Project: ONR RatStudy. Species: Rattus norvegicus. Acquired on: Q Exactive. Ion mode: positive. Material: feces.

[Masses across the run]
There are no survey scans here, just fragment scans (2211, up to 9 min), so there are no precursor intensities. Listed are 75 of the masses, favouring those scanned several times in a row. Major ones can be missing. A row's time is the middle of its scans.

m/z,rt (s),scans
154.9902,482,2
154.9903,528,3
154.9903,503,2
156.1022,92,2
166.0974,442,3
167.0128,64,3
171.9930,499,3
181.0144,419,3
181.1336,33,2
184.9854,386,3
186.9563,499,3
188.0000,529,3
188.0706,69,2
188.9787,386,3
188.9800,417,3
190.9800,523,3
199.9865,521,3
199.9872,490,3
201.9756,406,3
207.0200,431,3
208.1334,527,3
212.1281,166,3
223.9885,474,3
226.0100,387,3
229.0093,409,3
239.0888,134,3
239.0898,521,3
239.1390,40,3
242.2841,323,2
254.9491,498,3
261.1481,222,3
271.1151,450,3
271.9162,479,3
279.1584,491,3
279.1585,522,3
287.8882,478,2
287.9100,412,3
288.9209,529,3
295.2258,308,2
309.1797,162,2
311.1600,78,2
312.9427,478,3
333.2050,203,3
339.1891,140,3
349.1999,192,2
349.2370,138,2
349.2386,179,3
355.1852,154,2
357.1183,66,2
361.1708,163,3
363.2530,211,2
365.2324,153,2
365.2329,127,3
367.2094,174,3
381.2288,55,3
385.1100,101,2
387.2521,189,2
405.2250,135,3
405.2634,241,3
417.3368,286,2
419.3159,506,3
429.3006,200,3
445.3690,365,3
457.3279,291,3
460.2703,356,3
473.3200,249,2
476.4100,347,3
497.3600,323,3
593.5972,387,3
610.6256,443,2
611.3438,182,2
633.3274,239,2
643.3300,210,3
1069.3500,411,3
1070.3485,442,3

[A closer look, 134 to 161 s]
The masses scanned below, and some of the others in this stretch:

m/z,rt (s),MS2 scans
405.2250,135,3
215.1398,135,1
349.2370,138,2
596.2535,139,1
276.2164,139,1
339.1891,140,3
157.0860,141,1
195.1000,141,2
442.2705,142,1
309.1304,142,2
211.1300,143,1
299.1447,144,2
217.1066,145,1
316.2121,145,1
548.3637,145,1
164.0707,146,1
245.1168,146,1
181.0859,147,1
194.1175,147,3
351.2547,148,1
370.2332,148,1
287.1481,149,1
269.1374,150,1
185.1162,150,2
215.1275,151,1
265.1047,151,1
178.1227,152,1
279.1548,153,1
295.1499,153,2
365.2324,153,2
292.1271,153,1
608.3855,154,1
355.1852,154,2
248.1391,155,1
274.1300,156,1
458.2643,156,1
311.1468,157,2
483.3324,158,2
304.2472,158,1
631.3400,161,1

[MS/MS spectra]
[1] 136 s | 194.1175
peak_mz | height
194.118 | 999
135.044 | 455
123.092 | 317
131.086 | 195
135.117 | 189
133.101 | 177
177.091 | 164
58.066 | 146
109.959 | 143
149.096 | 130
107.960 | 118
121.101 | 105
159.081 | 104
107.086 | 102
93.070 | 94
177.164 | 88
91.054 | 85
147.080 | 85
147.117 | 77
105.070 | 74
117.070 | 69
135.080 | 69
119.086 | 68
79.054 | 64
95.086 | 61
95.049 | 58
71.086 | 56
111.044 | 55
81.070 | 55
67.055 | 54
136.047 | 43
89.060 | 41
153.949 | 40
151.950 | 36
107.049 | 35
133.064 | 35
The ion is C11H16NO2+.
Fragment ions: 194.118 precursor; 177.091 C11H13O2+; 159.081 C11H11O+; 149.096 C10H13O+; 147.080 C10H11O+; 135.117 C10H15+; 135.080 C9H11O+; 135.044 C8H7O2+; 133.101 C10H13+; 133.064 C9H9O+; 131.086 C10H11+; 119.086 C9H11+; 117.070 C9H9+; 111.044 C6H7O2+; 107.086 C8H11+; 107.049 C7H7O+; 105.070 C8H9+; 95.086 C7H11+; 95.049 C6H7O+; 93.070 C7H9+; 91.054 C7H7+; 81.070 C6H9+; 79.054 C6H7+; 71.086 C5H11+; 67.055 C5H7+

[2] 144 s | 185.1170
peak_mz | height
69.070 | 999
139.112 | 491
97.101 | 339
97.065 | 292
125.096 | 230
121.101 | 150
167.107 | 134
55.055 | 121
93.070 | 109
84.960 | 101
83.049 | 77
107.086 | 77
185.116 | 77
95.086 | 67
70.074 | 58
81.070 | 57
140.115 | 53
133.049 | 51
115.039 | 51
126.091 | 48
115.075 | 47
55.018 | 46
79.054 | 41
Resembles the [M+H]+ spectrum of Allyl hexanoate (C=CCOC(=O)CCCCC, m/z 157.1223); the precursor differs by +CO. 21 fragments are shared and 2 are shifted. That gives C10H16O3 ([M+H]+). The scaffold is a hypothesis.
Fragment ions: 185.116 precursor; 167.107 C10H15O2+; 139.112 C9H15O+; 125.096 C8H13O+; 115.075 C6H11O2+; 115.039 C5H7O3+; 97.101 C7H13+; 97.065 C6H9O+; 95.086 C7H11+; 93.070 C7H9+; 83.049 C5H7O+; 81.070 C6H9+; 79.054 C6H7+; 69.070 C5H9+; 55.055 C4H7+; 55.018 C3H3O+

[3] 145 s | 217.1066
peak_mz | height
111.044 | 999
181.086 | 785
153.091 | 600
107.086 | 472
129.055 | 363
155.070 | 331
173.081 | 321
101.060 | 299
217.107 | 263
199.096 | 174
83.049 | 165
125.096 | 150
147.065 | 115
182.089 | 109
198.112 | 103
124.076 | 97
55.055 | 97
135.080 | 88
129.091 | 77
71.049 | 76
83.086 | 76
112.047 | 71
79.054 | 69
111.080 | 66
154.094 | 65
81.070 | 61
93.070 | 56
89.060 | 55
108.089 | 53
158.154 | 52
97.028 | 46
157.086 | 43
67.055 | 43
C10H17O5+; most likely C10H16O5 as [M+H]+. No structure assigned.
Fragment ions: 217.107 precursor; 199.096 C10H15O4+; 181.086 C10H13O3+; 173.081 C8H13O4+; 157.086 C8H13O3+; 155.070 C8H11O3+; 153.091 C9H13O2+; 147.065 C6H11O4+; 135.080 C9H11O+; 129.091 C7H13O2+; 129.055 C6H9O3+; 125.096 C8H13O+; 111.080 C7H11O+; 111.044 C6H7O2+; 107.086 C8H11+; 101.060 C5H9O2+; 97.028 C5H5O2+; 93.070 C7H9+; 89.060 C4H9O2+; 83.086 C6H11+; 83.049 C5H7O+; 81.070 C6H9+; 79.054 C6H7+; 71.049 C4H7O+; 67.055 C5H7+; 55.055 C4H7+

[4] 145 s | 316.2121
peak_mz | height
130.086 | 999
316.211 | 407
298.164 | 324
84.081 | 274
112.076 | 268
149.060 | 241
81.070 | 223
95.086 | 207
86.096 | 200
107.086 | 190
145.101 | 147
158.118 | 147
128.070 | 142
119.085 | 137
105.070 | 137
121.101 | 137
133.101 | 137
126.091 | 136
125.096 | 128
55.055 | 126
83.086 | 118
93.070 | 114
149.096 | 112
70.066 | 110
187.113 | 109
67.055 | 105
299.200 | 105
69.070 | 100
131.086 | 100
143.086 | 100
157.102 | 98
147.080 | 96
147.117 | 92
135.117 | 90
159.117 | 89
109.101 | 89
Ion formula probably C16H30NO5+.
Fragment ions: 316.211 precursor; 187.113 C13H15O+; 159.117 C12H15+; 158.118 C8H16NO2+; 157.102 C12H13+; 149.096 C10H13O+; 149.060 C9H9O2+; 147.117 C11H15+; 147.080 C10H11O+; 145.101 C11H13+; 143.086 C11H11+; 135.117 C10H15+; 133.101 C10H13+; 131.086 C10H11+; 130.086 C6H12NO2+; 128.070 C6H10NO2+; 126.091 C7H12NO+; 125.096 C8H13O+; 119.085 C9H11+; 112.076 C6H10NO+; 109.101 C8H13+; 107.086 C8H11+; 105.070 C8H9+; 95.086 C7H11+; 93.070 C7H9+; 86.096 C5H12N+; 84.081 C5H10N+; 83.086 C6H11+; 81.070 C6H9+; 70.066 C4H8N+; 69.070 C5H9+; 67.055 C5H7+; 55.055 C4H7+

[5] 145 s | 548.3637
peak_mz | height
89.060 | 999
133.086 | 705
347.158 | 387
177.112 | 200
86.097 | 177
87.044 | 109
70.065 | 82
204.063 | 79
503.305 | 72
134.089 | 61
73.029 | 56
Ion formula probably C24H54NO12+.
Fragment ions: 503.305 C22H47O12+; 177.112 C8H17O4+; 133.086 C6H13O3+; 89.060 C4H9O2+; 87.044 C4H7O2+; 86.097 C5H12N+; 73.029 C3H5O2+; 70.065 C4H8N+

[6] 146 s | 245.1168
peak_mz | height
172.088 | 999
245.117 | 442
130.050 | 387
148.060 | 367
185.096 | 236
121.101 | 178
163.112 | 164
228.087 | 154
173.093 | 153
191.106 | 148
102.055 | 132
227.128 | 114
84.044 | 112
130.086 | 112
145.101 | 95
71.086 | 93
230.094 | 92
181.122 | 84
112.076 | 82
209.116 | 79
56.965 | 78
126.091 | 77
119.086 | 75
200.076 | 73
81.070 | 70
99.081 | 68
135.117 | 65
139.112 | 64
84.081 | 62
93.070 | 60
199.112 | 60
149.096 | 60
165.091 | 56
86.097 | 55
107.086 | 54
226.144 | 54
Ion formula probably C15H17O3+. A better scan would help confirm this.
Fragment ions: 245.117 precursor; 199.112 C14H15O+; 191.106 C12H15O2+; 185.096 C13H13O+; 172.088 C12H12O+•; 165.091 C10H13O2+; 163.112 C11H15O+; 149.096 C10H13O+; 145.101 C11H13+; 119.086 C9H11+; 107.086 C8H11+; 99.081 C6H11O+; 93.070 C7H9+; 81.070 C6H9+; 71.086 C5H11+

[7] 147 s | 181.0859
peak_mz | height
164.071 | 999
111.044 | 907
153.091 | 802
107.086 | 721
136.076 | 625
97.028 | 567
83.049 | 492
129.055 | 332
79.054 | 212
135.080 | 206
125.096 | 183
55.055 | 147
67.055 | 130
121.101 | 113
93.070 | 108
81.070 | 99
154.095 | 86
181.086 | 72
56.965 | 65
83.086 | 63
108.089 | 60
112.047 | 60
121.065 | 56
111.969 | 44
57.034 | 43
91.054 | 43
Ion formula probably C10H13O3+.
Fragment ions: 181.086 precursor; 153.091 C9H13O2+; 135.080 C9H11O+; 129.055 C6H9O3+; 125.096 C8H13O+; 121.065 C8H9O+; 111.044 C6H7O2+; 107.086 C8H11+; 97.028 C5H5O2+; 93.070 C7H9+; 91.054 C7H7+; 83.086 C6H11+; 83.049 C5H7O+; 81.070 C6H9+; 79.054 C6H7+; 67.055 C5H7+; 57.034 C3H5O+; 55.055 C4H7+

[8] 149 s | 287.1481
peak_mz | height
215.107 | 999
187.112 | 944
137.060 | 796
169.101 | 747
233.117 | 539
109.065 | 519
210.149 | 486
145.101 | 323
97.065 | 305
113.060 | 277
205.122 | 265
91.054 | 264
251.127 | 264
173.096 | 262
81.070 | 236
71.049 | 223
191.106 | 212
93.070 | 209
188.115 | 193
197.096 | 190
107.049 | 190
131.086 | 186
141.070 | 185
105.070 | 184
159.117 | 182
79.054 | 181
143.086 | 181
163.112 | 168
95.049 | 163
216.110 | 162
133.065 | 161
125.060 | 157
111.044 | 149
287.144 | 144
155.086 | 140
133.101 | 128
C14H23O6+; most likely C14H22O6 as [M+H]+. No structure assigned.
Fragment ions: 251.127 C14H19O4+; 233.117 C14H17O3+; 215.107 C14H15O2+; 205.122 C13H17O2+; 197.096 C14H13O+; 191.106 C12H15O2+; 187.112 C13H15O+; 173.096 C12H13O+; 169.101 C13H13+; 163.112 C11H15O+; 159.117 C12H15+; 155.086 C12H11+; 145.101 C11H13+; 143.086 C11H11+; 141.070 C11H9+; 137.060 C8H9O2+; 133.101 C10H13+; 133.065 C9H9O+; 131.086 C10H11+; 125.060 C7H9O2+; 113.060 C6H9O2+; 111.044 C6H7O2+; 109.065 C7H9O+; 107.049 C7H7O+; 105.070 C8H9+; 97.065 C6H9O+; 95.049 C6H7O+; 93.070 C7H9+; 91.054 C7H7+; 81.070 C6H9+; 79.054 C6H7+; 71.049 C4H7O+

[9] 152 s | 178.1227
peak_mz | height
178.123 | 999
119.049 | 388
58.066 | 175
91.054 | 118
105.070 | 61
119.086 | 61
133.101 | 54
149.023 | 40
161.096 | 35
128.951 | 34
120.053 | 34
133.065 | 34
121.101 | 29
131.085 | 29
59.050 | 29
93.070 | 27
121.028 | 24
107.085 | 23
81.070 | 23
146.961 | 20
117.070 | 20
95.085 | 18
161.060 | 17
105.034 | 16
The ion is C11H16NO+.
Possible structures for C11H16NO [M]+ (probability): (2-formylphenyl)methyl-trimethylazanium, C[N+](C)(C)Cc1ccccc1C=O (0.16); trimethyl(phenacyl)azanium, C[N+](C)(C)CC(=O)c1ccccc1 (0.09); (3-formylphenyl)methyl-trimethylazanium, C[N+](C)(C)Cc1cccc(C=O)c1 (0.06); other (0.69)
Fragment ions: 178.123 precursor; 161.096 C11H13O+; 133.101 C10H13+; 133.065 C9H9O+; 131.085 C10H11+; 119.086 C9H11+; 119.049 C8H7O+; 117.070 C9H9+; 107.085 C8H11+; 105.070 C8H9+; 105.034 C7H5O+; 95.085 C7H11+; 93.070 C7H9+; 91.054 C7H7+; 81.070 C6H9+; 59.050 C3H7O+; 58.066 C3H8N+

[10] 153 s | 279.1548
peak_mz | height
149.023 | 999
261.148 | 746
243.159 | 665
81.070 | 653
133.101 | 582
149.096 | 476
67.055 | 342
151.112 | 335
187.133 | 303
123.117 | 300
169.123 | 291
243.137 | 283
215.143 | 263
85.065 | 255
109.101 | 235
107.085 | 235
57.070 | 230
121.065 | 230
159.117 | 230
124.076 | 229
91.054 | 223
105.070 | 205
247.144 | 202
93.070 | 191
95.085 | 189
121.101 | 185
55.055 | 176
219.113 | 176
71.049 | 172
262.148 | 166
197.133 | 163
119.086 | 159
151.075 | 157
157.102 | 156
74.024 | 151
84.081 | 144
Fragments with one fitting formula: 157.102 C12H13+, 151.112 C10H15O+, 123.117 C9H15+, 109.101 C8H13+, 107.085 C8H11+, 95.085 C7H11+, 93.070 C7H9+, 85.065 C5H9O+, 84.081 C5H10N+, 81.070 C6H9+, 74.024 C2H4NO2+, 71.049 C4H7O+, 67.055 C5H7+, 57.070 C4H9+, 55.055 C4H7+.

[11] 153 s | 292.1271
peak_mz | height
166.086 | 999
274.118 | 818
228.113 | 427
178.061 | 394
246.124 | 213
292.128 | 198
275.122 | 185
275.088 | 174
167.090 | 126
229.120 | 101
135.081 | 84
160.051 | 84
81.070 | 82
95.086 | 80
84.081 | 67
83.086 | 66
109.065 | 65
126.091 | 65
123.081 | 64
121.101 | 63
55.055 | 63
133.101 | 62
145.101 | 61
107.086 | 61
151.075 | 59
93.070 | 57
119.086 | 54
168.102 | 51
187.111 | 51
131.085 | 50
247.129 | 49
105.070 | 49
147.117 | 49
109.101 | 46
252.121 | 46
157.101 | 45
C14H18N3O4+; most likely C14H17N3O4 as [M+H]+. No structure assigned.
Fragment ions: 292.128 precursor; 274.118 C14H16N3O3+; 246.124 C13H16N3O2+; 229.120 C13H15N3O+•; 228.113 C13H14N3O+; 187.111 C13H15O+; 178.061 C8H8N3O2+; 168.102 C9H14NO2+; 166.086 C9H12NO2+; 160.051 C8H6N3O+; 157.101 C12H13+; 151.075 C9H11O2+; 147.117 C11H15+; 145.101 C11H13+; 135.081 C9H11O+; 133.101 C10H13+; 131.085 C10H11+; 126.091 C7H12NO+; 123.081 C8H11O+; 119.086 C9H11+; 109.101 C8H13+; 109.065 C7H9O+; 107.086 C8H11+; 105.070 C8H9+; 95.086 C7H11+; 93.070 C7H9+; 84.081 C5H10N+; 83.086 C6H11+; 81.070 C6H9+; 55.055 C4H7+

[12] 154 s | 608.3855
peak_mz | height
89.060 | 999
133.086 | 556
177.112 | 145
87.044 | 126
Formula C26H54O14, ion [M+NH4]+. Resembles HO-PEG13-OH (OCCOCCOCCOCCOCCOCCOCCOCCOCCOCCOCCOCCOCCO) but not peak for peak; possibly an isomer.
Fragment ions: 177.112 C8H17O4+; 133.086 C6H13O3+; 89.060 C4H9O2+; 87.044 C4H7O2+

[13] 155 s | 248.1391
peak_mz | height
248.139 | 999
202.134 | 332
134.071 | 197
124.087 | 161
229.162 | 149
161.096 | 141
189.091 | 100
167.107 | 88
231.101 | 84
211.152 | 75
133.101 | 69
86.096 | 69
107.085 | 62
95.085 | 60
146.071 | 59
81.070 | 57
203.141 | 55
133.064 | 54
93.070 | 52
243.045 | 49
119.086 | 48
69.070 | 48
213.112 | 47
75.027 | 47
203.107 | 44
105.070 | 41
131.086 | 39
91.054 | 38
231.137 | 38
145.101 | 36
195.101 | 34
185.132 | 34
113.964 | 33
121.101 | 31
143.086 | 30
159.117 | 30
C13H18N3O2+; most likely C13H17N3O2 as [M+H]+. No structure assigned. Likely class: Carboxylic acids and derivatives.
Possible structures for C13H17N3O2 [M+H]+ (probability): 2-(1H-benzimidazol-2-ylamino)-3-methylpentanoic acid, CCC(C)C(Nc1nc2ccccc2[nH]1)C(=O)O (0.24); 2-(1H-benzimidazol-2-ylamino)-4-methylpentanoic acid, CC(C)CC(Nc1nc2ccccc2[nH]1)C(=O)O (0.14); other (0.62)
Fragment ions: 248.139 precursor; 231.137 C13H17N3O+•; 202.134 C12H16N3+; 195.101 C9H13N3O2+•; 189.091 C12H13O2+; 167.107 C10H15O2+; 161.096 C11H13O+; 159.117 C12H15+; 146.071 C8H8N3+; 145.101 C11H13+; 143.086 C11H11+; 134.071 C7H8N3+; 133.101 C10H13+; 133.064 C7H7N3+•; 131.086 C10H11+; 124.087 C6H10N3+; 119.086 C9H11+; 107.085 C8H11+; 105.070 C8H9+; 95.085 C7H11+; 93.070 C7H9+; 91.054 C7H7+; 86.096 C5H12N+; 81.070 C6H9+; 69.070 C5H9+

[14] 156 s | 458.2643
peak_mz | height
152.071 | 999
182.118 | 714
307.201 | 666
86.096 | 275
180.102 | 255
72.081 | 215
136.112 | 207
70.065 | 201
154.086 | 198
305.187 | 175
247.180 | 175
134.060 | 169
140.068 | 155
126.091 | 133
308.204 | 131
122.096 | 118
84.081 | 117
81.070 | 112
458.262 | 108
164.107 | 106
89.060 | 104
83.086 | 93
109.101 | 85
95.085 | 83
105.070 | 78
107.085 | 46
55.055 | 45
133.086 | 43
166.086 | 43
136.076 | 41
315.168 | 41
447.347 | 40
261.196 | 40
Ion formula probably C25H36N3O5+.
Fragment ions: 458.262 precursor; 307.201 C17H27N2O3+; 305.187 C17H25N2O3+; 261.196 C16H25N2O+; 247.180 C15H23N2O+; 182.118 C10H16NO2+; 180.102 C10H14NO2+; 166.086 C9H12NO2+; 164.107 C10H14NO+; 154.086 C8H12NO2+; 152.071 C8H10NO2+; 136.112 C9H14N+; 136.076 C8H10NO+; 134.060 C8H8NO+; 126.091 C7H12NO+; 122.096 C8H12N+; 109.101 C8H13+; 107.085 C8H11+; 105.070 C8H9+; 95.085 C7H11+; 86.096 C5H12N+; 84.081 C5H10N+; 83.086 C6H11+; 81.070 C6H9+; 72.081 C4H10N+; 70.065 C4H8N+; 55.055 C4H7+

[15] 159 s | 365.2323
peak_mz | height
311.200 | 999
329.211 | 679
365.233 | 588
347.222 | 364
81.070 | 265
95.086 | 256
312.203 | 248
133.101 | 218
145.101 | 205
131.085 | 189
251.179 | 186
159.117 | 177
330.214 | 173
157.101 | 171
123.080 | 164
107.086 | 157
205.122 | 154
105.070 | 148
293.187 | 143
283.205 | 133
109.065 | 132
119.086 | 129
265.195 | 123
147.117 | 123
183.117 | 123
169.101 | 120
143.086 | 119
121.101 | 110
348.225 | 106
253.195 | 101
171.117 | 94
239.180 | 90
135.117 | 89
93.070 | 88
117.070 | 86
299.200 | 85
C21H33O5+; most likely C21H32O5 as [M+H]+. No structure assigned.
Possible structures for C21H32O5 [M+H]+ (probability): 3a,11b,21-Trihydroxy-20-oxo-5b-pregnan-18-al, CC12CCC(O)CC1CCC1C2C(O)CC2(C=O)C(C(=O)CO)CCC12 (0.27); Tetrahydrocortisone, CC12CCC(O)CC1CCC1C2C(=O)CC2(C)C1CCC2(O)C(=O)CO (0.16); Tetrahydroaldosterone, CC12CCC(O)CC1CCC1C2C2CC3(C(O)O2)C(C(=O)CO)CCC13 (0.05); other (0.52)
Fragment ions: 365.233 precursor; 347.222 C21H31O4+; 329.211 C21H29O3+; 311.200 C21H27O2+; 299.200 C20H27O2+; 283.205 C20H27O+; 265.195 C20H25+; 253.195 C19H25+; 251.179 C19H23+; 239.180 C18H23+; 205.122 C13H17O2+; 183.117 C14H15+; 171.117 C13H15+; 169.101 C13H13+; 159.117 C12H15+; 157.101 C12H13+; 147.117 C11H15+; 145.101 C11H13+; 143.086 C11H11+; 135.117 C10H15+; 133.101 C10H13+; 131.085 C10H11+; 123.080 C8H11O+; 119.086 C9H11+; 117.070 C9H9+; 109.065 C7H9O+; 107.086 C8H11+; 105.070 C8H9+; 95.086 C7H11+; 93.070 C7H9+; 81.070 C6H9+

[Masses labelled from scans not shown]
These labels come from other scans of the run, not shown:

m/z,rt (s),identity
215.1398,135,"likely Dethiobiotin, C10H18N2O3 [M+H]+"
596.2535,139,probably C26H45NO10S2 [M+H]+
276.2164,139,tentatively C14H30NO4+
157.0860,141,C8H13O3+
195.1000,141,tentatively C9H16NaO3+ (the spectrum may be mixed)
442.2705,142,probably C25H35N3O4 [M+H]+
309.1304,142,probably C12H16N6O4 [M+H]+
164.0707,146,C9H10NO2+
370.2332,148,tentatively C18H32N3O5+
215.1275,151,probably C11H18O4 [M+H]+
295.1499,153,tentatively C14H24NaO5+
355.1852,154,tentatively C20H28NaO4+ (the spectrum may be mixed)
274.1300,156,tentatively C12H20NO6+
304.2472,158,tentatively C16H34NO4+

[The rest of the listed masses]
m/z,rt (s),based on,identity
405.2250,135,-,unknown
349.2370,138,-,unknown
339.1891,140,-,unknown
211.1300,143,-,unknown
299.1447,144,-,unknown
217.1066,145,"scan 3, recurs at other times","probably C10H16O5 [M+H]+ (perhaps background, or a peak's tail)"
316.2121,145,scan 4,tentatively C16H30NO5+
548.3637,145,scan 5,tentatively C24H54NO12+
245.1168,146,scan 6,tentatively C15H17O3+
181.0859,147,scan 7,tentatively C10H13O3+
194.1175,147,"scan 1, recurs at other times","C11H16NO2+ (perhaps background, or a peak's tail)"
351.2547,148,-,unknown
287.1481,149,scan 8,probably C14H22O6 [M+H]+
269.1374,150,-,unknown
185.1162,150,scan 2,probably C10H16O3 [M+H]+
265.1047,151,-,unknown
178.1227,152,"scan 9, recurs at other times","C11H16NO+ (perhaps background, or a peak's tail)"
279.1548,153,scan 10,unknown
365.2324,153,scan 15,probably C21H32O5 [M+H]+
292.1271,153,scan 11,probably C14H17N3O4 [M+H]+
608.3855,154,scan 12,"tentatively HO-PEG13-OH or an isomer, C26H54O14 [M+NH4]+, usually a lab contaminant"
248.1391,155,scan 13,probably C13H17N3O2 [M+H]+
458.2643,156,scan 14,tentatively C25H36N3O5+
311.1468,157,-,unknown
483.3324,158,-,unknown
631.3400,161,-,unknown